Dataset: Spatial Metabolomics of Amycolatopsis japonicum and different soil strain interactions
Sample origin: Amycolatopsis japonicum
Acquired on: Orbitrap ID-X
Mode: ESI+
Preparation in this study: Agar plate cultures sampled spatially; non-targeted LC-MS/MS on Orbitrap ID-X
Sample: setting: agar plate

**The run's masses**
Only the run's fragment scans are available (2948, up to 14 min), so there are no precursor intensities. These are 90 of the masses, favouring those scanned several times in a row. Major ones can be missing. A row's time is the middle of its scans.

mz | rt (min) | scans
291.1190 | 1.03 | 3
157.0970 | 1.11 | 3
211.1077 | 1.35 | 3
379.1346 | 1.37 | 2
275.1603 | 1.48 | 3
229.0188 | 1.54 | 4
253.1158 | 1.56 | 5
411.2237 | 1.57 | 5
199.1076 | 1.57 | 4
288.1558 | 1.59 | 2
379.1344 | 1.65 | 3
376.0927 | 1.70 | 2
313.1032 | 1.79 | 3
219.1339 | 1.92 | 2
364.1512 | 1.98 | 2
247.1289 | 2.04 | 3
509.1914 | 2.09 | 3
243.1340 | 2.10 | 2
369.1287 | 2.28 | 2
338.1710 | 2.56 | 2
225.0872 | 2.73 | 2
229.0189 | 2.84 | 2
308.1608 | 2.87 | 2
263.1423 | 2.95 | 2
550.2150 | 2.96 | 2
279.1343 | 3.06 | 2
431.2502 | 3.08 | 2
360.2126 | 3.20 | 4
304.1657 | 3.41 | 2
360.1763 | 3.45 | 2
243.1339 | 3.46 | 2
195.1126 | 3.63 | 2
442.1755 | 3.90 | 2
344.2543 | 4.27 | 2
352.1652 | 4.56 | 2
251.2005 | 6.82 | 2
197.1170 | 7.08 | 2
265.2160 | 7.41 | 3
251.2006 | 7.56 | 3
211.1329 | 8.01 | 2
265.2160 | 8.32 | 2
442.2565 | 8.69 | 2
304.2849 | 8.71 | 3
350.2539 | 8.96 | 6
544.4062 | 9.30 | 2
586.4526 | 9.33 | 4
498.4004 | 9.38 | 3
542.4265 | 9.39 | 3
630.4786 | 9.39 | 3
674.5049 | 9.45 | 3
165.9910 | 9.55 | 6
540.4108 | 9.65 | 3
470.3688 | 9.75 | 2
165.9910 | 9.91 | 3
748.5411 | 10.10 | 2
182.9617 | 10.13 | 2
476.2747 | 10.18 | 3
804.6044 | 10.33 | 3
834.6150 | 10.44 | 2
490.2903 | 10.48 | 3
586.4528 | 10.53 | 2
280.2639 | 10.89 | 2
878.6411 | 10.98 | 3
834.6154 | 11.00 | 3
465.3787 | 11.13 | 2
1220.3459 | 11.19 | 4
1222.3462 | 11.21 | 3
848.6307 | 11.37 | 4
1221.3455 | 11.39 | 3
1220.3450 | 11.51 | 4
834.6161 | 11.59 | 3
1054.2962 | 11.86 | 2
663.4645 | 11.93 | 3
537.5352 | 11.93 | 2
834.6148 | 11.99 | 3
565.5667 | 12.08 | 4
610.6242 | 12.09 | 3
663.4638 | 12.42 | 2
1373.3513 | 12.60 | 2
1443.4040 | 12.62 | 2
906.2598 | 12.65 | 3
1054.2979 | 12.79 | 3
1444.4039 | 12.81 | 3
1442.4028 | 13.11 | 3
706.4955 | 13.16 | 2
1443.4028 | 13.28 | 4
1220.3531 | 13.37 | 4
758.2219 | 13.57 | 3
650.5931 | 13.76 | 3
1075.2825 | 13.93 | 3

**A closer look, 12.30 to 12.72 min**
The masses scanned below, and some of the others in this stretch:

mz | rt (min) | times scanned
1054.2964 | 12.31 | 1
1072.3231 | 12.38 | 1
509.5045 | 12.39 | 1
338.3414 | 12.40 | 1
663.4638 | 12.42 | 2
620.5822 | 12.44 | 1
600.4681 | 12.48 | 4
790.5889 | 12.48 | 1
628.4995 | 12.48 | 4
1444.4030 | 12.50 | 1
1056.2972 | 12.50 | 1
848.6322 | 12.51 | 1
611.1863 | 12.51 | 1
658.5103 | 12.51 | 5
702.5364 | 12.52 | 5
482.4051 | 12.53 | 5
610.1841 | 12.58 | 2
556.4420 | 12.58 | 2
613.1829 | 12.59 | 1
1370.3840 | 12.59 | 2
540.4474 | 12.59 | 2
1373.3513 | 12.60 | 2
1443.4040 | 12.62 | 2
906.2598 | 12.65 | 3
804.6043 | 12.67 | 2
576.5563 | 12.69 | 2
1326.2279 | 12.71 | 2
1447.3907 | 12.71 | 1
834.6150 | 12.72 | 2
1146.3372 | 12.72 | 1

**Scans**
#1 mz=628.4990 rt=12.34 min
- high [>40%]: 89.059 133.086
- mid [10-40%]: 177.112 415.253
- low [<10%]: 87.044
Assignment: [M+NH4]+ of C32H66O10; a weak lead is CCCCCCCCCCCCCCOCCOCCOCCOCCOCCOCCOCCOCCOCCO or something close to it.
Annotated peaks:
  415.253 C18H39O10+
  177.112 C8H17O4+
  133.086 C6H13O3+
  89.059 C4H9O2+
  87.044 C4H7O2+

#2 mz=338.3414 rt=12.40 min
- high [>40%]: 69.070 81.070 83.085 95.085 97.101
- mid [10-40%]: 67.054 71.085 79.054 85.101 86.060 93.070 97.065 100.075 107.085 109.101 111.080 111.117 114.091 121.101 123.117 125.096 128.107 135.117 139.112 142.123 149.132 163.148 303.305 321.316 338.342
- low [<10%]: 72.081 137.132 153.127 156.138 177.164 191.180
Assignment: C22H44NO+; most likely C22H43NO as [M+H]+. No structure assigned. Likely class: Fatty Acyls.
Annotated peaks:
  338.342 precursor
  177.164 C13H21+
  163.148 C12H19+
  156.138 C9H18NO+
  153.127 C10H17O+
  149.132 C11H17+
  142.123 C8H16NO+
  139.112 C9H15O+
  137.132 C10H17+
  135.117 C10H15+
  128.107 C7H14NO+
  125.096 C8H13O+
  123.117 C9H15+
  121.101 C9H13+
  114.091 C6H12NO+
  111.117 C8H15+
  111.080 C7H11O+
  109.101 C8H13+
  107.085 C8H11+
  100.075 C5H10NO+
  97.101 C7H13+
  97.065 C6H9O+
  95.085 C7H11+
  93.070 C7H9+
  86.060 C4H8NO+
  85.101 C6H13+
  83.085 C6H11+
  81.070 C6H9+
  79.054 C6H7+
  72.081 C4H10N+
  71.085 C5H11+
  69.070 C5H9+
  67.054 C5H7+

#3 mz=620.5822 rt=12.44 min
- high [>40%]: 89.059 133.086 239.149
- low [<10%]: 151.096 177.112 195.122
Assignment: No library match. Formula: undetermined. By mass alone: 151.096 C6H15O4+, 133.086 C6H13O3+, 89.059 C4H9O2+. Possible markers: 133.086 (polyethylene glycol unit), 89.059 (polyethylene glycol unit).

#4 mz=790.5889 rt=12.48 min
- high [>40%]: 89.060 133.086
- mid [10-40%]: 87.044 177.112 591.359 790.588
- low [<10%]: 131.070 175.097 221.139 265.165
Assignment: C39H84NO14+; most likely C39H80O14 as [M+NH4]+. No structure assigned. Likely class: Organooxygen compounds.
Annotated peaks:
  790.588 precursor
  591.359 C26H55O14+
  265.165 C12H25O6+
  221.139 C10H21O5+
  177.112 C8H17O4+
  175.097 C8H15O4+
  133.086 C6H13O3+
  131.070 C6H11O3+
  89.060 C4H9O2+
  87.044 C4H7O2+

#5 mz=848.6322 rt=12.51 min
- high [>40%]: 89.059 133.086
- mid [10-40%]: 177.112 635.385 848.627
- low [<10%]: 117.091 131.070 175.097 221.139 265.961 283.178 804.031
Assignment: Ion formula probably C42H90NO15+.
Structure candidates for C42H86O15 [M+NH4]+, most likely first:
  CCCCCCCCCCCCCCOCCOCCOCCOCCOCCOCCOCCOCCOCCOCCOCCOCCOCCOCCO (0.46)
  something else (0.54)
Annotated peaks:
  848.627 precursor
  635.385 C28H59O15+
  177.112 C8H17O4+
  175.097 C8H15O4+
  133.086 C6H13O3+
  131.070 C6H11O3+
  117.091 C6H13O2+
  89.059 C4H9O2+

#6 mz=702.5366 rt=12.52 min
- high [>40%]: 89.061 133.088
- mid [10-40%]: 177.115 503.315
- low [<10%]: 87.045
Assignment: Ion formula probably C35H76NO12+.

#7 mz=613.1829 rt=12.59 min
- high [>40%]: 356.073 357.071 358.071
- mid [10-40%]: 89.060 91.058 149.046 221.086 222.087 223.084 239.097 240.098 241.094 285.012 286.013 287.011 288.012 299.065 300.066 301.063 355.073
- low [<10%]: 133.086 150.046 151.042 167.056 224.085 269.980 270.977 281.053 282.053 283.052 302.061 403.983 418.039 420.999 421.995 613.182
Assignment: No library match. Formula: undetermined. By mass alone: 167.056 C6H7N4O2+, 149.046 C6H5N4O+, 133.086 C6H13O3+.

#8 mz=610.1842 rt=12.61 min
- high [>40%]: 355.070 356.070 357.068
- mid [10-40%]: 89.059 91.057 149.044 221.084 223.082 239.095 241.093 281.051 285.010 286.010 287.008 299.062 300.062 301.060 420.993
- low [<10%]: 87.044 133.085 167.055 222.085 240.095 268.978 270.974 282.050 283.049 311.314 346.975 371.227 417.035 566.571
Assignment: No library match. Formula: undetermined. By mass alone: 149.044 C5H9O5+, 133.085 C6H13O3+, 89.059 C4H9O2+, 87.044 C4H7O2+. Possible markers: 89.059 (polyethylene glycol unit).

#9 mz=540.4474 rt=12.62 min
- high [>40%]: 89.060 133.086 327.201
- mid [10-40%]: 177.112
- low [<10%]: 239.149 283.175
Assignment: [M+NH4]+ of C28H58O8; a weak lead is CCCCCCCCCCCCCCOCCOCCOCCOCCOCCOCCOCCO or something close to it.
Annotated peaks:
  327.201 C14H31O8+
  283.175 C12H27O7+
  239.149 C10H23O6+

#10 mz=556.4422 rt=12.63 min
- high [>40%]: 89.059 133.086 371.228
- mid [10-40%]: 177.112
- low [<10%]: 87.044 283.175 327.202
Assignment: [M+NH4]+ of C28H58O9; probably Octaethylene glycol monododecyl ether, CCCCCCCCCCCCOCCOCCOCCOCCOCCOCCOCCOCCO or a near isomer.
Annotated peaks:
  371.228 C16H35O9+
  327.202 C14H31O8+
  283.175 C12H27O7+
  177.112 C8H17O4+
  133.086 C6H13O3+
  89.059 C4H9O2+
  87.044 C4H7O2+

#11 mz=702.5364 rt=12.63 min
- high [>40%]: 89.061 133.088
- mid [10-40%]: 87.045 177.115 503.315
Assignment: Ion formula probably C35H76NO12+.

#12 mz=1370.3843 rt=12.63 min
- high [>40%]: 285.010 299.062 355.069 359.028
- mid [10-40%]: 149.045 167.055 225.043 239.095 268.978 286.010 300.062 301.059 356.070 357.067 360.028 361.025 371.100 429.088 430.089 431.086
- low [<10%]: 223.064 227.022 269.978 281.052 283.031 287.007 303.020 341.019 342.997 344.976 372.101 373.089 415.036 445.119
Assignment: Reads as siloxane background ion.

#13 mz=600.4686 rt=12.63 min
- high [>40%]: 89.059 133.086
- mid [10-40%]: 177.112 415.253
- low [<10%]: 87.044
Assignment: [M+NH4]+ of C30H62O10; probably Polidocanol, CCCCCCCCCCCCOCCOCCOCCOCCOCCOCCOCCOCCOCCO or a near isomer.
Annotated peaks:
  415.253 C18H39O10+
  177.112 C8H17O4+
  133.086 C6H13O3+
  89.059 C4H9O2+
  87.044 C4H7O2+

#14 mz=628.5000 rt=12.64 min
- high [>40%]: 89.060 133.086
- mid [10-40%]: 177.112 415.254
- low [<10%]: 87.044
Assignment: [M+NH4]+ of C32H66O10; a weak lead is CCCCCCCCCCCCCCOCCOCCOCCOCCOCCOCCOCCOCCOCCO or something close to it.
Annotated peaks:
  415.254 C18H39O10+
  177.112 C8H17O4+
  133.086 C6H13O3+
  89.060 C4H9O2+
  87.044 C4H7O2+

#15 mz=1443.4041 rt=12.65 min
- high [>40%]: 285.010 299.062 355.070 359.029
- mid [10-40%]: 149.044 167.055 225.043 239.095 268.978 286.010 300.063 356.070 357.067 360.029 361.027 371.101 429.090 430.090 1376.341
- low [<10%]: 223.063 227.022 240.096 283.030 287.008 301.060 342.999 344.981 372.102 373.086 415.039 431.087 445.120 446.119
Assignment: Reads as siloxane background ion.

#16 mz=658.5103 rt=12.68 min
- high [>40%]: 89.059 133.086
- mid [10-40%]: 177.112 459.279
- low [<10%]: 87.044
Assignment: C33H72NO11+; most likely C33H68O11 as [M+NH4]+. No structure assigned.
Structure candidates for C33H68O11 [M+NH4]+, most likely first:
  C13-Alcohol-10-ethoxylate, CCCCCCCCCCCCCOCCOCCOCCOCCOCCOCCOCCOCCOCCOCCO (0.23)
  CCCCCCCCCCCC(C)OCCOCCOCCOCCOCCOCCOCCOCCOCCOCCO (0.20)
  CC(C)CCCCCCCCCCOCCOCCOCCOCCOCCOCCOCCOCCOCCOCCO (0.05)
  something else (0.52)
Annotated peaks:
  459.279 C20H43O11+
  177.112 C8H17O4+
  133.086 C6H13O3+
  89.059 C4H9O2+
  87.044 C4H7O2+

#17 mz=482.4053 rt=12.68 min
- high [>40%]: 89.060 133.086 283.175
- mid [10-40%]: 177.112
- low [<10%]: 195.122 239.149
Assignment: C25H56NO7+; most likely C25H52O7 as [M+NH4]+. No structure assigned. Likely class: Organooxygen compounds.
Structure candidates for C25H52O7 [M+NH4]+, most likely first:
  CCCCCCCCCCCCCOCCOCCOCCOCCOCCOCCO (0.27)
  CCCCCCCCCCCC(C)OCCOCCOCCOCCOCCOCCO (in silico) (0.08)
  something else (0.65)
Annotated peaks:
  283.175 C12H27O7+
  239.149 C10H23O6+
  195.122 C8H19O5+

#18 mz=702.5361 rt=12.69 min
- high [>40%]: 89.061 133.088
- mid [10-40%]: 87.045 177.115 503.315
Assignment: Ion formula probably C35H76NO12+.

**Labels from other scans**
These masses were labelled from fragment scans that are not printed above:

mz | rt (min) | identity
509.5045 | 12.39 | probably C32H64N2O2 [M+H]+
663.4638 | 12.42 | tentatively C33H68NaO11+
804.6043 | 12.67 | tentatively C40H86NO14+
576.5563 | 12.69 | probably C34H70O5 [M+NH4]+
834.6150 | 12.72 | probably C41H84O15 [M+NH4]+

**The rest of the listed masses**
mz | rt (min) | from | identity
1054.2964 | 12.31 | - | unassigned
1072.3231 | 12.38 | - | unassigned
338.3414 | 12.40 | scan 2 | probably C22H43NO [M+H]+
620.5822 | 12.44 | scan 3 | unassigned
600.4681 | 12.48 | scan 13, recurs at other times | likely Polidocanol or an isomer, C30H62O10 [M+NH4]+, usually a lab contaminant (perhaps background, or a peak's tail)
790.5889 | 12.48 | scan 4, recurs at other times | probably C39H80O14 [M+NH4]+ (perhaps background, or a peak's tail)
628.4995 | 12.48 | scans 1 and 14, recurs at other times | tentatively CCCCCCCCCCCCCCOCCOCCOCCOCCOCCOCCOCCOCCOCCO or an isomer, C32H66O10 [M+NH4]+, usually a lab contaminant (perhaps background, or a peak's tail)
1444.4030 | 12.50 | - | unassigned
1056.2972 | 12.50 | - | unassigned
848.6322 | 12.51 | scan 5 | tentatively C42H90NO15+
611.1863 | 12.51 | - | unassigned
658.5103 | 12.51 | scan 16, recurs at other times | probably C33H68O11 [M+NH4]+ (perhaps background, or a peak's tail)
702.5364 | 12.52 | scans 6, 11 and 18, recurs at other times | tentatively C35H76NO12+ (perhaps background, or a peak's tail)
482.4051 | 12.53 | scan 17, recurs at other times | probably C25H52O7 [M+NH4]+ (perhaps background, or a peak's tail)
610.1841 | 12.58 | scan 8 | unassigned
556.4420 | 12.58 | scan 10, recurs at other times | likely Octaethylene glycol monododecyl ether or an isomer, C28H58O9 [M+NH4]+, usually a lab contaminant (perhaps background, or a peak's tail)
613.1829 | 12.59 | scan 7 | unassigned
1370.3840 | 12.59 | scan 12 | probably a siloxane background ion
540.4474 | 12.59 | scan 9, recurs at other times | tentatively CCCCCCCCCCCCCCOCCOCCOCCOCCOCCOCCOCCO or an isomer, C28H58O8 [M+NH4]+, usually a lab contaminant (perhaps background, or a peak's tail)
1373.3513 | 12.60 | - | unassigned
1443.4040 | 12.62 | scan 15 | probably a siloxane background ion
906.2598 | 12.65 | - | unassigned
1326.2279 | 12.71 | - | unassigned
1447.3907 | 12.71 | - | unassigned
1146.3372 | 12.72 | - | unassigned